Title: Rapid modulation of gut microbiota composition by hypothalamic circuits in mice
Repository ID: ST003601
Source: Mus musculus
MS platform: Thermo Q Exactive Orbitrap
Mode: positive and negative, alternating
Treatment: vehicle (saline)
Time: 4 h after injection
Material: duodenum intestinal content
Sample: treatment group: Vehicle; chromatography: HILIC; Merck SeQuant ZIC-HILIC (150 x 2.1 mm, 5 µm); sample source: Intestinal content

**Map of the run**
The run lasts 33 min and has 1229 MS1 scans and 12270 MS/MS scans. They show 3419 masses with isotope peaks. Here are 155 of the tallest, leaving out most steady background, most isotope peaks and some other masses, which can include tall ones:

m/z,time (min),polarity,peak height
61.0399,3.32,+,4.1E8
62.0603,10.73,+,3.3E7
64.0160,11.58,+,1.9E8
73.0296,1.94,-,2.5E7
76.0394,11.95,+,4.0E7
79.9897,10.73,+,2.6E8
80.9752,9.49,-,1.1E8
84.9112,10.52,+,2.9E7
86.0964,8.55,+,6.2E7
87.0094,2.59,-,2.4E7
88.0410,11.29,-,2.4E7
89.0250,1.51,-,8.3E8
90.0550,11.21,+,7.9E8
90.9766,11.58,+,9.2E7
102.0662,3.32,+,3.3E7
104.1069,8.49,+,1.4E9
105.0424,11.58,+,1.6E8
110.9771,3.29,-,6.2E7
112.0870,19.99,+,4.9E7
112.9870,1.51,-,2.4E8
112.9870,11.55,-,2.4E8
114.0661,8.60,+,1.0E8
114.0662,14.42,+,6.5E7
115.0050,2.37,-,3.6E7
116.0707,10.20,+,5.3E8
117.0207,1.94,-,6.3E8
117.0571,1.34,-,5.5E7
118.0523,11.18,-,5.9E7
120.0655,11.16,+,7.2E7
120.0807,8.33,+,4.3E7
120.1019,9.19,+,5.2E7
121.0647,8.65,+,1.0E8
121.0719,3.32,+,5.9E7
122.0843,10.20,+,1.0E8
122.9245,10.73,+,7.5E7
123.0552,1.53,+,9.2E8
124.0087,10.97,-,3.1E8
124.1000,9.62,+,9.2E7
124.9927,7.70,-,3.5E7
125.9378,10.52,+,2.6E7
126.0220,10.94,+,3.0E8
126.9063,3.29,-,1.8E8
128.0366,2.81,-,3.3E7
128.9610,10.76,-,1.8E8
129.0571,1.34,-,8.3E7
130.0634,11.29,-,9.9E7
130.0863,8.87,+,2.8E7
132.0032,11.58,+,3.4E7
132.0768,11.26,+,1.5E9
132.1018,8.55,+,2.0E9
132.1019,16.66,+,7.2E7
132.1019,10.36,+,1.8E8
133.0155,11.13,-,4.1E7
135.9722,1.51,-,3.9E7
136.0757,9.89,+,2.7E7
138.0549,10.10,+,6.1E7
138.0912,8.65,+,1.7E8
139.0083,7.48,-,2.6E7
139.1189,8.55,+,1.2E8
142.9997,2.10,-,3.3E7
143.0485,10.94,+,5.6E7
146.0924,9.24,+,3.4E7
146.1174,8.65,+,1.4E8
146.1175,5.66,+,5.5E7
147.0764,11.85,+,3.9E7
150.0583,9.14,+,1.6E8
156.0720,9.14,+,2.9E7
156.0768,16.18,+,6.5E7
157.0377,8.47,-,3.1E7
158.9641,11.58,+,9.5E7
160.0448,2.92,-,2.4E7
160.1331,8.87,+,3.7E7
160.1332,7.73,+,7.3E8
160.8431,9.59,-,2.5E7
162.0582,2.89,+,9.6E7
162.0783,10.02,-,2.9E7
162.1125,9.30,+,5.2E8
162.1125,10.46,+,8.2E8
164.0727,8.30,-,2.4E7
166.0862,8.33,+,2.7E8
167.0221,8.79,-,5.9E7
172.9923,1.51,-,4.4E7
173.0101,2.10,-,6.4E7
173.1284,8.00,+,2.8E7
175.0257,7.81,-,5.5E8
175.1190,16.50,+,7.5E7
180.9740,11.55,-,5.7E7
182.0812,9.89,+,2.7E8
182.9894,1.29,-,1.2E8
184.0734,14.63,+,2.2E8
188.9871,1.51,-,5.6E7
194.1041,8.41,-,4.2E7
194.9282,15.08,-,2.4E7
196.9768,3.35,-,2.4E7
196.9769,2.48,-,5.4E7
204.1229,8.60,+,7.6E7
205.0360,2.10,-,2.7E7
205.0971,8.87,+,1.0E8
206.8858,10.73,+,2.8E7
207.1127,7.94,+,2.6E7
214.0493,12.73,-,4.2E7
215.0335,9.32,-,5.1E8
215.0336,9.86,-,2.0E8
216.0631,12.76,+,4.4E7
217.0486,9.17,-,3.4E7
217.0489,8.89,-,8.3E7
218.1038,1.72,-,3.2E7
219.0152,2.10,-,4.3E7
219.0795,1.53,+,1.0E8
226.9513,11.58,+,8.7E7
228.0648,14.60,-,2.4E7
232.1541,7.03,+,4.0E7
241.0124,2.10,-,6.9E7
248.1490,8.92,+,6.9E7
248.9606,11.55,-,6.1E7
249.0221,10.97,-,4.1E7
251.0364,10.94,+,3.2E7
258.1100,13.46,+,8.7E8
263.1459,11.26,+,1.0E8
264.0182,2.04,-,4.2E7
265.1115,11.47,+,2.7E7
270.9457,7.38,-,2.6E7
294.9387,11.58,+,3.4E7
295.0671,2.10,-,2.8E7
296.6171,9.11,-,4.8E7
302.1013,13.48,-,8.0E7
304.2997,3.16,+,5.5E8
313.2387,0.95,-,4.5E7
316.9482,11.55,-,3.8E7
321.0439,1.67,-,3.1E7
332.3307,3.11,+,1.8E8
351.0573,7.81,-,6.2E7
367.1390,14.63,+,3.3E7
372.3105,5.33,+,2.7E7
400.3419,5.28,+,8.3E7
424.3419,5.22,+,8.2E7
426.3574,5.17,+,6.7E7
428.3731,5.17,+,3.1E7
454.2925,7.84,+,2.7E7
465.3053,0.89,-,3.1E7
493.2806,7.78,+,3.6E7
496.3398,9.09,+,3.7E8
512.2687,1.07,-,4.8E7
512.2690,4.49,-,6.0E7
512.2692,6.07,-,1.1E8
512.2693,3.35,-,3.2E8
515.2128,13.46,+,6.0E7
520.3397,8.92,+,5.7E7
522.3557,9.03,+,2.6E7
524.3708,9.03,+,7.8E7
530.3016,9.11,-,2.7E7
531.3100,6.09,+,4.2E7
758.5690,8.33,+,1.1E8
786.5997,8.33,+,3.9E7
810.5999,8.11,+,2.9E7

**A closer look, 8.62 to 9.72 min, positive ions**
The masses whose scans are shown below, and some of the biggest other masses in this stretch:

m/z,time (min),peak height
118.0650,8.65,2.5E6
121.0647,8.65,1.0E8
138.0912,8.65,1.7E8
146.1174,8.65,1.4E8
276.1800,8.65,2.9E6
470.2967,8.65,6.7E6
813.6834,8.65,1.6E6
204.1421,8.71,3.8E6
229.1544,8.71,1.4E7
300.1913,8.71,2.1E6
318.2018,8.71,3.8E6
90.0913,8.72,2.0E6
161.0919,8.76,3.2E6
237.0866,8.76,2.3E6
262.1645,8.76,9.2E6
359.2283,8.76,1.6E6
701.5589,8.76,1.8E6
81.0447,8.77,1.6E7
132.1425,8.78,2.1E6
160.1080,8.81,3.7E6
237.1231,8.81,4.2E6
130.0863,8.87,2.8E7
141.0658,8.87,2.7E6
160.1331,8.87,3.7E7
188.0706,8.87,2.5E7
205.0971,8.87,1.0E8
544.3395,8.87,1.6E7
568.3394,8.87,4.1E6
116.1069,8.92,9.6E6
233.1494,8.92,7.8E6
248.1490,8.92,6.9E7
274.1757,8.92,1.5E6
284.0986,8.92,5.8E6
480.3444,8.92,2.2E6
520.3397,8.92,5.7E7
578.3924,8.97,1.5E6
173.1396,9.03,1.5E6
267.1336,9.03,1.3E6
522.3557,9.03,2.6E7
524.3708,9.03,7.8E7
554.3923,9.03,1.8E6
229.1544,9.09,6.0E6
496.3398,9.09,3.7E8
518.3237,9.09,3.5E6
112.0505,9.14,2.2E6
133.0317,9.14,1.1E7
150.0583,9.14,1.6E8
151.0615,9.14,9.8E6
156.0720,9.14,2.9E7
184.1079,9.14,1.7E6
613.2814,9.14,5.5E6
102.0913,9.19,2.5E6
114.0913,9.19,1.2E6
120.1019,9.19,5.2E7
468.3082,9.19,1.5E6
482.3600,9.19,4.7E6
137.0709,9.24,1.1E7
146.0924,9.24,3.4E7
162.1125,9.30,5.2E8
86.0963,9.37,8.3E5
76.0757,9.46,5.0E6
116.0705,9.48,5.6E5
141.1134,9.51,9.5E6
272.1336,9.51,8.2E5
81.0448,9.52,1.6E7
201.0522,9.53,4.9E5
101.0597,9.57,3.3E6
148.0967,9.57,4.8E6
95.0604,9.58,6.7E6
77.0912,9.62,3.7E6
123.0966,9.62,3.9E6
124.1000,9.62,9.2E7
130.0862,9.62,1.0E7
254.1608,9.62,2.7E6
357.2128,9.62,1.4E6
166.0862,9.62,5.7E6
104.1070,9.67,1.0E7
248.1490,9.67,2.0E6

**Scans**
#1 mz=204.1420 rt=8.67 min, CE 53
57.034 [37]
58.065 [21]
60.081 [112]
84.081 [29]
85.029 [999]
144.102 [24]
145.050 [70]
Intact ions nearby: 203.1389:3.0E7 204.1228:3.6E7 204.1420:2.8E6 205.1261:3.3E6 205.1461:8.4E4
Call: Tentative composition C9H19N2O3+. What was isolated is the M+1 isotope of that ion. The spectrum may be mixed.

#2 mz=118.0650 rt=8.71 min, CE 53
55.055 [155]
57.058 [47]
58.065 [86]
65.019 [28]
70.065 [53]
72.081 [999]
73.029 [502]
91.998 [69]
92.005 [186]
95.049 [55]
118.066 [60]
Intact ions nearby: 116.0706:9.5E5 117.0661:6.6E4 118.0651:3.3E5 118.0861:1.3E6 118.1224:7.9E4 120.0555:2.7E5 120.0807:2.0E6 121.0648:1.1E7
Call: The ion is C8H8N+. This scan alone may not settle the call. Much of the strong signal is not assigned to this ion. The spectrum may be mixed.

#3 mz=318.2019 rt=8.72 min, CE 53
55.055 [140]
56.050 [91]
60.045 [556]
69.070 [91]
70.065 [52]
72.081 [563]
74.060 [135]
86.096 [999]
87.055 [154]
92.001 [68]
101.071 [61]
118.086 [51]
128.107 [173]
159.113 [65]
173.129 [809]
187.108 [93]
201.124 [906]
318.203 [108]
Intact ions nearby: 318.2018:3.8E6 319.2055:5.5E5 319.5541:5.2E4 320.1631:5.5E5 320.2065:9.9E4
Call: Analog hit: Ser-Ile | CCC(C)C(NC(=O)C(N)CO)C(=O)O | [M+H]+ | delta +99.0684 | +C5H9NO. 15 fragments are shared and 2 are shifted. Likely C14H27N3O5, observed as [M+H]+. The link is tentative.
Annotated peaks: 55.055: C4H7+ | 56.050: C3H6N+ | 60.045: C2H6NO+ | 69.070: C5H9+ | 70.065: C4H8N+ | 72.081: C4H10N+ | 74.060: C3H8NO+ | 86.096: C5H12N+ | 87.055: C3H7N2O+ | 118.086: C5H12NO2+ | 128.107: C7H14NO+ | 159.113: C7H15N2O2+ | 173.129: C8H17N2O2+ | 187.108: C8H15N2O3+ | 201.124: C9H17N2O3+ | 318.203: precursor

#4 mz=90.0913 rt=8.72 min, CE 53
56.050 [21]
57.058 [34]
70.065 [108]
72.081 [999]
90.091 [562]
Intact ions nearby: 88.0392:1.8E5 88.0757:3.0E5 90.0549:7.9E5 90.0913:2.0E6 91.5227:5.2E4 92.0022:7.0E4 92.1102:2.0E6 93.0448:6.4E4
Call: [M+H]+ of C4H11NO, probably Dimethylethanolamine, CN(C)CCO. Likely class: Organonitrogen compounds.
Structure candidates for C4H11NO [M+H]+, most likely first: Dimethylethanolamine, CN(C)CCO 77% | other 23%
Annotated peaks: 72.081: C4H10N+ (H2O lost) | 90.091: precursor

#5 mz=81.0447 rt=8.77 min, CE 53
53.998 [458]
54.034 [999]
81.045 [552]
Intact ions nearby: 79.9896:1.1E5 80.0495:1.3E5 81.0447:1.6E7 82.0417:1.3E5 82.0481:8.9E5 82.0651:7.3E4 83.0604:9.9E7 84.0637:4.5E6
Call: Ion C4H5N2+, likely [M+H]+ of C4H4N2; structure open. This scan alone may not settle the call.
Structure candidates for C4H4N2 [M+H]+, most likely first: Pyrimidine, c1cncnc1 33% | Pyrazine, c1cnccn1 16% | Pyridazine, c1ccnnc1 10% | other 41%
Annotated peaks: 54.034: C3H4N+ (HCN lost) | 81.045: precursor

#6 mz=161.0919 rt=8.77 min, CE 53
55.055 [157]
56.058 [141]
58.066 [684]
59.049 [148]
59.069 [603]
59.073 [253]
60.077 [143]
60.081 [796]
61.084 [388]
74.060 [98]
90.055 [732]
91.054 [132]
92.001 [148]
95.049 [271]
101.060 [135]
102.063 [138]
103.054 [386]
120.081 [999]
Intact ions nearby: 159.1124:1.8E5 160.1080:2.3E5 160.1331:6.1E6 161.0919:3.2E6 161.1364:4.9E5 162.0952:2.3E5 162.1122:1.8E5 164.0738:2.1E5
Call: Tentative composition C6H13N2O3+.

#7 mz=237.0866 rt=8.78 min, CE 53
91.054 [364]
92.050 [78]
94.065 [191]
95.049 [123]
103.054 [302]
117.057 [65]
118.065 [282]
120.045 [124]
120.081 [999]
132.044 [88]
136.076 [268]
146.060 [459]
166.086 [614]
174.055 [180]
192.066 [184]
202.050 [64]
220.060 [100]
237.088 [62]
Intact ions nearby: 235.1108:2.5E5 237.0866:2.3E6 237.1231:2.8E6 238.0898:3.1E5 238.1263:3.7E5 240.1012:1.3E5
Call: Ion C11H13N2O4+, likely [M+H]+ of C11H12N2O4; structure open.
Structure candidates for C11H12N2O4 [M+H]+, most likely first: Formylkynurenine, NC(CC(=O)c1ccccc1NC=O)C(=O)O 11% | other 89%
Annotated peaks: 91.054: C7H7+ | 92.050: C6H6N+ | 94.065: C6H8N+ | 95.049: C6H7O+ | 103.054: C8H7+ | 118.065: C8H8N+ | 120.045: C7H6NO+ | 120.081: C8H10N+ | 132.044: C8H6NO+ | 136.076: C8H10NO+ | 146.060: C9H8NO+ (C2H5NO3 lost) | 166.086: C9H12NO2+ (C2HNO2 lost) | 174.055: C10H8NO2+ (CH5NO2 lost) | 192.066: C10H10NO3+ (CH3NO lost) | 202.050: C11H8NO3+ (H2O + NH3 lost) | 220.060: C11H10NO4+ (NH3 lost) | 237.088: precursor

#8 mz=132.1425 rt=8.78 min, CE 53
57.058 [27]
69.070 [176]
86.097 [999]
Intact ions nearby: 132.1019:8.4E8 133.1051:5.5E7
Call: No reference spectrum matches. No formula scored well. The spectrum may be mixed.

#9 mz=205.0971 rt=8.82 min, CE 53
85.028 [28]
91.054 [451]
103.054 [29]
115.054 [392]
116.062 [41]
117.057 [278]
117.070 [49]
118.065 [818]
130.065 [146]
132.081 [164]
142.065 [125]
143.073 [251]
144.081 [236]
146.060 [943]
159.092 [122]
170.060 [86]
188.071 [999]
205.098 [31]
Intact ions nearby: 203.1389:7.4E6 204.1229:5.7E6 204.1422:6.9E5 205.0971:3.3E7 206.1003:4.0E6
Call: [M+H]+ of Tryptophan (C11H12N2O2); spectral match. NC(Cc1c[nH]c2ccccc12)C(=O)O. Belongs to Organoheterocyclic compounds > Indoles and derivatives.
Annotated peaks: 91.054: C7H7+ | 115.054: C9H7+ (C2H6N2O2 lost) | 117.057: C8H7N+• | 118.065: C8H8N+ (C3H5NO2 lost) | 130.065: C9H8N+ indolylmethyl (quinolinium) | 132.081: C9H10N+ (C2H3NO2 lost) | 142.065: C10H8N+ (CH5NO2 lost) | 143.073: C10H9N+• | 144.081: C10H10N+ (CH3NO2 lost) | 146.060: C9H8NO+ (C2H5NO lost) | 159.092: C10H11N2+ tryptophan immonium | 170.060: C11H8NO+ (H2O + NH3 lost) | 188.071: C11H10NO2+ (NH3 lost) | 205.098: precursor

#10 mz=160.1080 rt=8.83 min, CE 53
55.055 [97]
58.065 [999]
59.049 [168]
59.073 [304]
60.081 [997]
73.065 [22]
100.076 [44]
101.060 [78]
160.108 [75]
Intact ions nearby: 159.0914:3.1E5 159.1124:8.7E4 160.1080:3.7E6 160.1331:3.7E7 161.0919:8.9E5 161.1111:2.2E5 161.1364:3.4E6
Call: The ion is C6H14N3O2+.
Annotated peaks: 55.055: C4H7+ | 58.065: C3H8N+ | 59.049: C3H7O+ | 60.081: C3H10N+ | 100.076: C5H10NO+ (CH4N2O lost) | 101.060: C5H9O2+ (CH5N3 lost) | 160.108: precursor

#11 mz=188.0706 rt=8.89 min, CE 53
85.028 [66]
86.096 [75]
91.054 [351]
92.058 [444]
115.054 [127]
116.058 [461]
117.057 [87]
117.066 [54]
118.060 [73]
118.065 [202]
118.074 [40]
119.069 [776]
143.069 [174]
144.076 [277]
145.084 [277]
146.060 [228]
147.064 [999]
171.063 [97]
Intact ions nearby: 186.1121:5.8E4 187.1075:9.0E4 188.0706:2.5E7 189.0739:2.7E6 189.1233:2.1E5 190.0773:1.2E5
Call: Appears at about the same time as scan 9, and together they fit one molecule, C11H12N2O2, as [M+H]+ there and [M+H-NH3]+ here. So this ion is probably C11H10NO2+.

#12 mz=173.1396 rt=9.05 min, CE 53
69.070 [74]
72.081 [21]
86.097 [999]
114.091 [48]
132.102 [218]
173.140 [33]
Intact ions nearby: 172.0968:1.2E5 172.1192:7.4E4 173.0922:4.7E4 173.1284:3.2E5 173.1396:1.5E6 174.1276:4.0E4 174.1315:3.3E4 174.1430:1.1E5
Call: Ion C7H17N4O+, likely [M+H]+ of C7H16N4O; structure open.
Annotated peaks: 69.070: C5H9+ | 86.097: C5H12N+ (C2H5N3O lost) | 114.091: C6H12NO+ (CH5N3 lost) | 173.140: precursor

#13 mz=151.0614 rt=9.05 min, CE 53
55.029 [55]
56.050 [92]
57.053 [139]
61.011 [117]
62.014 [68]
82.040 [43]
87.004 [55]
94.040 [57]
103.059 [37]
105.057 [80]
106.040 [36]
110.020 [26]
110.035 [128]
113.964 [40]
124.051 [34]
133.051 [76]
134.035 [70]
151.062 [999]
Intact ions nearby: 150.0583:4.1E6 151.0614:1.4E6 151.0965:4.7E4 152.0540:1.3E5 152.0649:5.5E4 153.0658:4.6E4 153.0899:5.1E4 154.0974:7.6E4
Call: The ion is C5H12NO2S+. What was isolated is the M+1 isotope of that ion.

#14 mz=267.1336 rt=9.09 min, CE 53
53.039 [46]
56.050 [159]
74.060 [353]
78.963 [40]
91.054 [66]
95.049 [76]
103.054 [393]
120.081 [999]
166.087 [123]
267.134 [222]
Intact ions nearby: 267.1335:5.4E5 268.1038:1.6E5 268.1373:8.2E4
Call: Likely H-Thr-Phe-OH, CC(O)C(N)C(=O)NC(Cc1ccccc1)C(=O)O or a close isomer (C13H18N2O4, [M+H]+). Likely class: Carboxylic acids and derivatives.
Annotated peaks: 53.039: C4H5+ | 56.050: C3H6N+ | 74.060: C3H8NO+ | 91.054: C7H7+ | 95.049: C6H7O+ | 103.054: C8H7+ | 120.081: C8H10N+ | 166.087: C9H12NO2+ | 267.134: precursor

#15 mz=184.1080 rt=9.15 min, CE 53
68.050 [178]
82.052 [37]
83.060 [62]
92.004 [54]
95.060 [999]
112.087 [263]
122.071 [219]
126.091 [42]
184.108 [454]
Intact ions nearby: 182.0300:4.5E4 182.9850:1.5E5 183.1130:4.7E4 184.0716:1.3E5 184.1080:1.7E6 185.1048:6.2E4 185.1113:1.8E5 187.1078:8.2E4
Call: Ion C8H14N3O2+, likely [M+H]+ of C8H13N3O2; structure open. Likely class: Azoles.
Structure candidates for C8H13N3O2 [M+H]+, most likely first: CC(O)C(=O)NCCc1cnc[nH]1 (in silico) 18% | other 82%
Annotated peaks: 68.050: C4H6N+ | 83.060: C4H7N2+ | 95.060: C5H7N2+ (C3H7NO2 lost) | 112.087: C5H10N3+ (C3H4O2 lost) | 122.071: C6H8N3+ (C2H6O2 lost) | 126.091: C7H12NO+ (CH2N2O lost) | 184.108: precursor

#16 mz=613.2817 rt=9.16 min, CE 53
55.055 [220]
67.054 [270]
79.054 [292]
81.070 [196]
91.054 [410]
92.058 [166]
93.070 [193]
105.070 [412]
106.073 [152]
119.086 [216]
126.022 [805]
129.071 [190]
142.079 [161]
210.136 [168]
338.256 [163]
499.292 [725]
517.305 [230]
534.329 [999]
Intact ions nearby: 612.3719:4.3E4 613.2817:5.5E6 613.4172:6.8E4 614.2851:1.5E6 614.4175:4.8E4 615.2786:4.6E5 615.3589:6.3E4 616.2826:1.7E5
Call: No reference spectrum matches. No formula scored well. By mass alone: 119.086 C9H11+, 105.070 C8H9+, 93.070 C7H9+, 91.054 C7H7+, 81.070 C6H9+, 79.054 C6H7+, 67.054 C5H7+, 55.055 C4H7+.

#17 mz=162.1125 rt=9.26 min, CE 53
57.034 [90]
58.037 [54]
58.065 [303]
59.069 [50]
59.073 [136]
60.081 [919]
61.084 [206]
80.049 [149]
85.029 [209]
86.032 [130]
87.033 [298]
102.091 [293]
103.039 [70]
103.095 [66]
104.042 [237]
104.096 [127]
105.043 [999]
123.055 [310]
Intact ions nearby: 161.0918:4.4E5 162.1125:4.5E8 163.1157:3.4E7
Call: The ion is C7H16NO3+. Likely class: Organonitrogen compounds.
Annotated peaks: 57.034: C3H5O+ | 58.065: C3H8N+ | 60.081: C3H10N+ | 80.049: C5H6N+ | 85.029: C4H5O2+ | 102.091: C5H12NO+ (C2H4O2 lost) | 103.039: C4H7O3+ (C3H9N lost)

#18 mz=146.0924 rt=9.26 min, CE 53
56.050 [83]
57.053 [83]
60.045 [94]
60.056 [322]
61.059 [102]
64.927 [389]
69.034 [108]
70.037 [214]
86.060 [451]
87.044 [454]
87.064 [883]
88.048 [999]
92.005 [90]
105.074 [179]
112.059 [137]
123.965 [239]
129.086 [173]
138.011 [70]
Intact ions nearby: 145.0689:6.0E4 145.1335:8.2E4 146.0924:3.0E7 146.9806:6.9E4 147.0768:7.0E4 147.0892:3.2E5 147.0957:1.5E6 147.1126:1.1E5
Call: Ion C5H12N3O2+, likely [M+H]+ of C5H11N3O2; structure open. Much of the strong signal is not assigned to this ion.

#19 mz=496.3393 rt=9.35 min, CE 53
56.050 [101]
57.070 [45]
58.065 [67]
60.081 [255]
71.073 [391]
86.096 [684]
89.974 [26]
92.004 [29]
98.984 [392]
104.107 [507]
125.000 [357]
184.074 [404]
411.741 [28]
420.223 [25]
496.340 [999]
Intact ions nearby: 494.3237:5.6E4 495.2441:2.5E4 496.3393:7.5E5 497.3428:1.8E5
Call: LPC 16:0, C24H50NO7P, [M+H]+; lysophosphatidylcholine by its class-specific fragments.
Annotated peaks: 56.050: C3H6N+ | 57.070: C4H9+ | 58.065: C3H8N+ | 60.081: C3H10N+ | 86.096: C5H12N+ | 98.984: H4O4P+ | 104.107: C5H14NO+ | 125.000: C2H6O4P+ | 184.074: C5H15NO4P+ | 496.340: precursor

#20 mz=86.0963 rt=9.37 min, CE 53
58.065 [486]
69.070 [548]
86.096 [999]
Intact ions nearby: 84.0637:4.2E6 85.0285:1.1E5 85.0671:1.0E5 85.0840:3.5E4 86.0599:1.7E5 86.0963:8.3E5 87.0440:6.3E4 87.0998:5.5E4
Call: The ion is C5H12N+. Possibly formed in the source.
Annotated peaks: 58.065: C3H8N+ (C2H4 lost) | 69.070: C5H9+ (NH3 lost) | 86.096: precursor

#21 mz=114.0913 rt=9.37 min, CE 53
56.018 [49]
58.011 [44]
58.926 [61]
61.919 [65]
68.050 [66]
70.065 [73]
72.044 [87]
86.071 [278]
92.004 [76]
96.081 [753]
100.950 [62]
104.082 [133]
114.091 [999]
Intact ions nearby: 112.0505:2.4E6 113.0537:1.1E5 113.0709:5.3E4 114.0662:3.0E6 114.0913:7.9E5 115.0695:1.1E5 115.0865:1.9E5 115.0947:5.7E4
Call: The ion is C6H12NO+.
Annotated peaks: 68.050: C4H6N+ (C2H6O lost) | 70.065: C4H8N+ (C2H4O lost) | 72.044: C3H6NO+ (C3H6 lost) | 96.081: C6H10N+ (H2O lost) | 114.091: precursor

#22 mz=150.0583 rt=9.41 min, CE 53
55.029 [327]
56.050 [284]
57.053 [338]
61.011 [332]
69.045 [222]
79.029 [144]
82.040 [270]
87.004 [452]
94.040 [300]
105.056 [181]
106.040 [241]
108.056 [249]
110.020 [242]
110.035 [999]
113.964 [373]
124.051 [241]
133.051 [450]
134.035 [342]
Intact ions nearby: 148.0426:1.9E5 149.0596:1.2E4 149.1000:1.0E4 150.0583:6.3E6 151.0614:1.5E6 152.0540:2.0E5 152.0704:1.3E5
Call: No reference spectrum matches. No formula scored well. By mass alone: 56.050 C3H6N+.

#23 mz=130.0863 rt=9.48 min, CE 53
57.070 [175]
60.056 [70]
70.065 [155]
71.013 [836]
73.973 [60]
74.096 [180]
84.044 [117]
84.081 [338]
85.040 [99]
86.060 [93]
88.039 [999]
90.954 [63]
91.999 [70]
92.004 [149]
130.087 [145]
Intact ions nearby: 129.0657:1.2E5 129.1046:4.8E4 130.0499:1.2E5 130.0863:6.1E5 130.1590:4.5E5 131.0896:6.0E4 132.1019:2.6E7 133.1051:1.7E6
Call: Ion C6H12NO2+, likely [M+H]+ of C6H11NO2; structure open.
Structure candidates for C6H11NO2 [M+H]+, most likely first: CC(C)NC(=O)C=CO (in silico) 9% | 3-propoxyprop-2-enamide, CCCOC=CC(N)=O 3% | 3-hydroxy-N-propylprop-2-enamide, CCCNC(=O)C=CO 3% | other 85%
Annotated peaks: 57.070: C4H9+ (C2H3NO2 lost) | 70.065: C4H8N+ (C2H4O2 lost) | 71.013: C3H3O2+ (C3H9N lost) | 74.096: C4H12N+ (C2O2 lost) | 84.044: C4H6NO+ (C2H6O lost) | 84.081: C5H10N+ (CH2O2 lost) | 86.060: C4H8NO+ (C2H4O lost) | 88.039: C3H6NO2+ (C3H6 lost) | 130.087: precursor

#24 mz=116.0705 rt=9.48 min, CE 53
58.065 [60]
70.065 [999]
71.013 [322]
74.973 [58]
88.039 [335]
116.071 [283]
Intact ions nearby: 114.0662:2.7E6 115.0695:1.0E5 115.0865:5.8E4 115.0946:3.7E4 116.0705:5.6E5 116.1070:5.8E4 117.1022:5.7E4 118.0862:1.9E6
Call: Ion C5H10NO2+, likely [M+H]+ of C5H9NO2; structure open. Likely class: Carboxylic acids and derivatives.
Structure candidates for C5H9NO2 [M+H]+, most likely first: Proline, O=C(O)C1CCCN1 41% | other 59%
Annotated peaks: 58.065: C3H8N+ (C2H2O2 lost) | 70.065: C4H8N+ (CH2O2 lost) | 71.013: C3H3O2+ (C2H7N lost) | 88.039: C3H6NO2+ (C2H4 lost) | 116.071: precursor

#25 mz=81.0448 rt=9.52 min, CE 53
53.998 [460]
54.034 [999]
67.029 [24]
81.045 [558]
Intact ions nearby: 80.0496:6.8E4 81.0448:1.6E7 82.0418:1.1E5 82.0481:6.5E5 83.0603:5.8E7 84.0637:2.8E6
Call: Ion C4H5N2+, likely [M+H]+ of C4H4N2; structure open.
Annotated peaks: 54.034: C3H4N+ (HCN lost) | 81.045: precursor

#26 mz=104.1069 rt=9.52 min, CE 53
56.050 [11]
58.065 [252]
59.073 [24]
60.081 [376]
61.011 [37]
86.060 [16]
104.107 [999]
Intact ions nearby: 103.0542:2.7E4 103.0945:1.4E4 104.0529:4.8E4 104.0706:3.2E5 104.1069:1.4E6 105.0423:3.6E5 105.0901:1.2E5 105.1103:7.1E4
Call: The ion is C5H14NO+. Likely class: Organonitrogen compounds.
Annotated peaks: 58.065: C3H8N+ (C2H6O lost) | 60.081: C3H10N+ (C2H4O lost) | 104.107: precursor

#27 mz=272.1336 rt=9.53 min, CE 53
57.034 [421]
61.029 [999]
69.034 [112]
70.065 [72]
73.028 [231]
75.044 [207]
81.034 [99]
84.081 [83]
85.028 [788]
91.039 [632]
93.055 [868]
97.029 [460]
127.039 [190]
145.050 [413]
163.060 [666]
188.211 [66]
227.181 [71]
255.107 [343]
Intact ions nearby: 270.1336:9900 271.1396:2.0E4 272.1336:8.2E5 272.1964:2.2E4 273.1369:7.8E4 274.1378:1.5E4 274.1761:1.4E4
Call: The ion is C9H22NO8+. Likely class: Glycerolipids.
Annotated peaks: 57.034: C3H5O+ | 61.029: C2H5O2+ | 69.034: C4H5O+ | 73.028: C3H5O2+ | 75.044: C3H7O2+ | 81.034: C5H5O+ | 85.028: C4H5O2+ | 91.039: C3H7O3+ | 93.055: C3H9O3+ | 97.029: C5H5O2+ | 127.039: C6H7O3+ | 145.050: C6H9O4+ | 163.060: C6H11O5+ | 255.107: C9H19O8+ (NH3 lost)

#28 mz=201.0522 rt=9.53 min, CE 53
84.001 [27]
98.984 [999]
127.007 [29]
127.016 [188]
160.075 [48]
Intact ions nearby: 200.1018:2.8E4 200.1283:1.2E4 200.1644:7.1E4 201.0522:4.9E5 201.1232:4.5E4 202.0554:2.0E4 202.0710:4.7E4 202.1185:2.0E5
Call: The ion is C5H14O6P+.
Structure candidates for C5H13O6P [M+H]+, most likely first: 2,3-dihydroxypropyl ethyl hydrogen phosphate, CCOP(=O)(O)OCC(O)CO 38% | 1,5-dihydroxypentan-3-yl dihydrogen phosphate, O=P(O)(O)OC(CCO)CCO 6% | other 56%
Annotated peaks: 98.984: H4O4P+ | 127.016: C2H8O4P+ (C3H6O2 lost)

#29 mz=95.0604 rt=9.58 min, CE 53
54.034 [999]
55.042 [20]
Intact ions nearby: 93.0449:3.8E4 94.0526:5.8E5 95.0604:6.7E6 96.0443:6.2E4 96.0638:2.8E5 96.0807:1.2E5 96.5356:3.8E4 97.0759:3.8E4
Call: The ion is C5H7N2+.
Annotated peaks: 54.034: C3H4N+ (C2H3N lost)

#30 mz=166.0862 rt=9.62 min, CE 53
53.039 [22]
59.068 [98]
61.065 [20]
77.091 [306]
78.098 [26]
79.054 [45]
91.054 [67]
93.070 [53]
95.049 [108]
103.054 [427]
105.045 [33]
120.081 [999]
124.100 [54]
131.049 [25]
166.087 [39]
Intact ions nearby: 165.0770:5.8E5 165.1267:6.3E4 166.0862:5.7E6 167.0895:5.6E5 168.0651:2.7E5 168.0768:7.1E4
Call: Level 2: Phenylalanine | C9H11NO2 | [M+H]+ | c1ccccc1CC(N)C(=O)O A positional isomer or stereoisomer could give the same spectrum. Class: Carboxylic acids and derivatives.
Annotated peaks: 53.039: C4H5+ | 79.054: C6H7+ (C3H5NO2 lost) | 91.054: C7H7+ benzyl/tropylium | 93.070: C7H9+ (C2H3NO2 lost) | 95.049: C6H7O+ (C3H5NO lost) | 103.054: C8H7+ (CH5NO2 lost) | 120.081: C8H10N+ phenylalanine immonium | 166.087: precursor

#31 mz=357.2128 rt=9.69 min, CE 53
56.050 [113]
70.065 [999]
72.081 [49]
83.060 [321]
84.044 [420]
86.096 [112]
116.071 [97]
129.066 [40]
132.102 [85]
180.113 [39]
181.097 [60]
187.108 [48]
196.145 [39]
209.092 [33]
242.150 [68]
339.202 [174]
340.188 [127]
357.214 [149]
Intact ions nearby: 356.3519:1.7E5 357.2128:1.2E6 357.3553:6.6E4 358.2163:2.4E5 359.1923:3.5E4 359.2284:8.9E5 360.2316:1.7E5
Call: Ion C16H29N4O5+, likely [M+H]+ of C16H28N4O5; structure open.
Structure candidates for C16H28N4O5 [M+H]+, most likely first: Gln-Pro-Ile, CCC(C)C(NC(=O)C1CCCN1C(=O)C(N)CCC(N)=O)C(=O)O 19% | other 81%
Annotated peaks: 56.050: C3H6N+ | 70.065: C4H8N+ | 72.081: C4H10N+ | 83.060: C4H7N2+ | 84.044: C4H6NO+ | 86.096: C5H12N+ | 116.071: C5H10NO2+ | 129.066: C5H9N2O2+ | 132.102: C6H14NO2+ | 181.097: C9H13N2O2+ | 187.108: C8H15N2O3+ | 242.150: C11H20N3O3+ | 339.202: C16H27N4O4+ (H2O lost) | 340.188: C16H26N3O5+ (NH3 lost) | 357.214: precursor

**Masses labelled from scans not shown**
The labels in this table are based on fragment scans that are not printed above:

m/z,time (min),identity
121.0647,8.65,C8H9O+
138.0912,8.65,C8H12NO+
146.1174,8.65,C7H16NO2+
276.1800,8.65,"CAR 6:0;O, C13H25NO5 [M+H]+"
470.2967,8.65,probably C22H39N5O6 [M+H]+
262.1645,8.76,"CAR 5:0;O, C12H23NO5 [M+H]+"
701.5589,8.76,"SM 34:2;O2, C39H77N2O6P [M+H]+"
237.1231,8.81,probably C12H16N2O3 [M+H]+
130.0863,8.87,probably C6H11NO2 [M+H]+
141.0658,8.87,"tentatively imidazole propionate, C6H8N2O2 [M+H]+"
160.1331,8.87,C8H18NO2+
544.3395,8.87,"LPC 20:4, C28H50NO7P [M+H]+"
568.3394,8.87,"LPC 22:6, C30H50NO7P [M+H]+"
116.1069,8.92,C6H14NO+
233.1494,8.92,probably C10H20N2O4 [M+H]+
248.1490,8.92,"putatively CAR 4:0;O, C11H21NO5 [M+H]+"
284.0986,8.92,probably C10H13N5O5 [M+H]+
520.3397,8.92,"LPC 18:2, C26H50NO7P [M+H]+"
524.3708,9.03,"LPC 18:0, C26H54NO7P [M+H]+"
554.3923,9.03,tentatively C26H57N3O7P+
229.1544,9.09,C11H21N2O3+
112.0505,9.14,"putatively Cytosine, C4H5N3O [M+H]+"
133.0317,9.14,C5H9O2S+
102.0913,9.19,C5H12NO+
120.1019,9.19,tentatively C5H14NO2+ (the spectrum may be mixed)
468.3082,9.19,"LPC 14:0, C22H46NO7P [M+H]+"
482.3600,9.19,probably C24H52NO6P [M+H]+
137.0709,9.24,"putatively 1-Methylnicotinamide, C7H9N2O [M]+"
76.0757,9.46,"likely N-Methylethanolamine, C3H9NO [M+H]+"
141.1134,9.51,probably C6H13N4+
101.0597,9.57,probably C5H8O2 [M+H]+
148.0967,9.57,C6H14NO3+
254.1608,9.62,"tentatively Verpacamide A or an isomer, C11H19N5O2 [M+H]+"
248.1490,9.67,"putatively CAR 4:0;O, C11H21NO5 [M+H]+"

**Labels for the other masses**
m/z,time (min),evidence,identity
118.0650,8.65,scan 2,probably C8H8N+ (the spectrum may be mixed)
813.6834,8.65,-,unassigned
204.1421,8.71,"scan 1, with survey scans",probably an isotope peak of 203.1389
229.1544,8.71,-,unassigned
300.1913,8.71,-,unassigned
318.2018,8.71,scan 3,probably C14H27N3O5 [M+H]+
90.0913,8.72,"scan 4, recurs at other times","likely Dimethylethanolamine, C4H11NO [M+H]+ (perhaps background, or a peak's tail)"
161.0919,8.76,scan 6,tentatively C6H13N2O3+
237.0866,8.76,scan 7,probably C11H12N2O4 [M+H]+
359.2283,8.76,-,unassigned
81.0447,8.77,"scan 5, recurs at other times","probably C4H4N2 [M+H]+ (perhaps background, or a peak's tail)"
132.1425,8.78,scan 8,unassigned
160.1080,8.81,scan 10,C6H14N3O2+
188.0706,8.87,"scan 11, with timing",probably [M+H-NH3]+ of the molecule that gives 205.0971 (putatively Tryptophan)
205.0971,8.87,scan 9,"putatively Tryptophan, C11H12N2O2 [M+H]+"
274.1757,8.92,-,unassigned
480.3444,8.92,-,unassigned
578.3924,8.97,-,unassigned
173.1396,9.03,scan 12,probably C7H16N4O [M+H]+
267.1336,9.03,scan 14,"likely H-Thr-Phe-OH or an isomer, C13H18N2O4 [M+H]+"
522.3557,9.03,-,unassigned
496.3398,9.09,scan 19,"LPC 16:0, C24H50NO7P [M+H]+"
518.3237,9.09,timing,probably [M+Na]+ of the molecule that gives 496.3398 (LPC 16:0)
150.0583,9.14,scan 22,unassigned
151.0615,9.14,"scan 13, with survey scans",probably an isotope peak of 150.0583
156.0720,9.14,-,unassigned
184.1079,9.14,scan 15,probably C8H13N3O2 [M+H]+
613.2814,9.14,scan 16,unassigned
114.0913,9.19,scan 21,C6H12NO+
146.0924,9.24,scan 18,probably C5H11N3O2 [M+H]+ (the spectrum may be mixed)
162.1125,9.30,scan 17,C7H16NO3+
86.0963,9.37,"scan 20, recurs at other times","C5H12N+ (perhaps background, or a peak's tail)"
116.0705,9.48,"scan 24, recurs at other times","probably C5H9NO2 [M+H]+ (perhaps background, or a peak's tail)"
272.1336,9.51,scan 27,C9H22NO8+
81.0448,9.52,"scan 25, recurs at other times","probably C4H4N2 [M+H]+ (perhaps background, or a peak's tail)"
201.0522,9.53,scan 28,C5H14O6P+
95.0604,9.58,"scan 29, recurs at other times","C5H7N2+ (perhaps background, or a peak's tail)"
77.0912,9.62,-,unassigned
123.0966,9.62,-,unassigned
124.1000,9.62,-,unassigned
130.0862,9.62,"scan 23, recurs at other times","probably C6H11NO2 [M+H]+ (perhaps background, or a peak's tail)"
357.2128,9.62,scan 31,probably C16H28N4O5 [M+H]+
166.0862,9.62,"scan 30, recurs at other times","putatively Phenylalanine, C9H11NO2 [M+H]+ (perhaps background, or a peak's tail)"
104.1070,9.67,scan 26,C5H14NO+

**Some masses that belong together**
- At 8.87 min, 2 masses probably come from one molecule, putatively Tryptophan (C11H12N2O2): 205.0971 [M+H]+ and 188.0706 [M+H-NH3]+.
- At 9.09 min, 2 masses probably come from one molecule, LPC 16:0 (C24H50NO7P): 496.3398 [M+H]+ and 518.3237 [M+Na]+.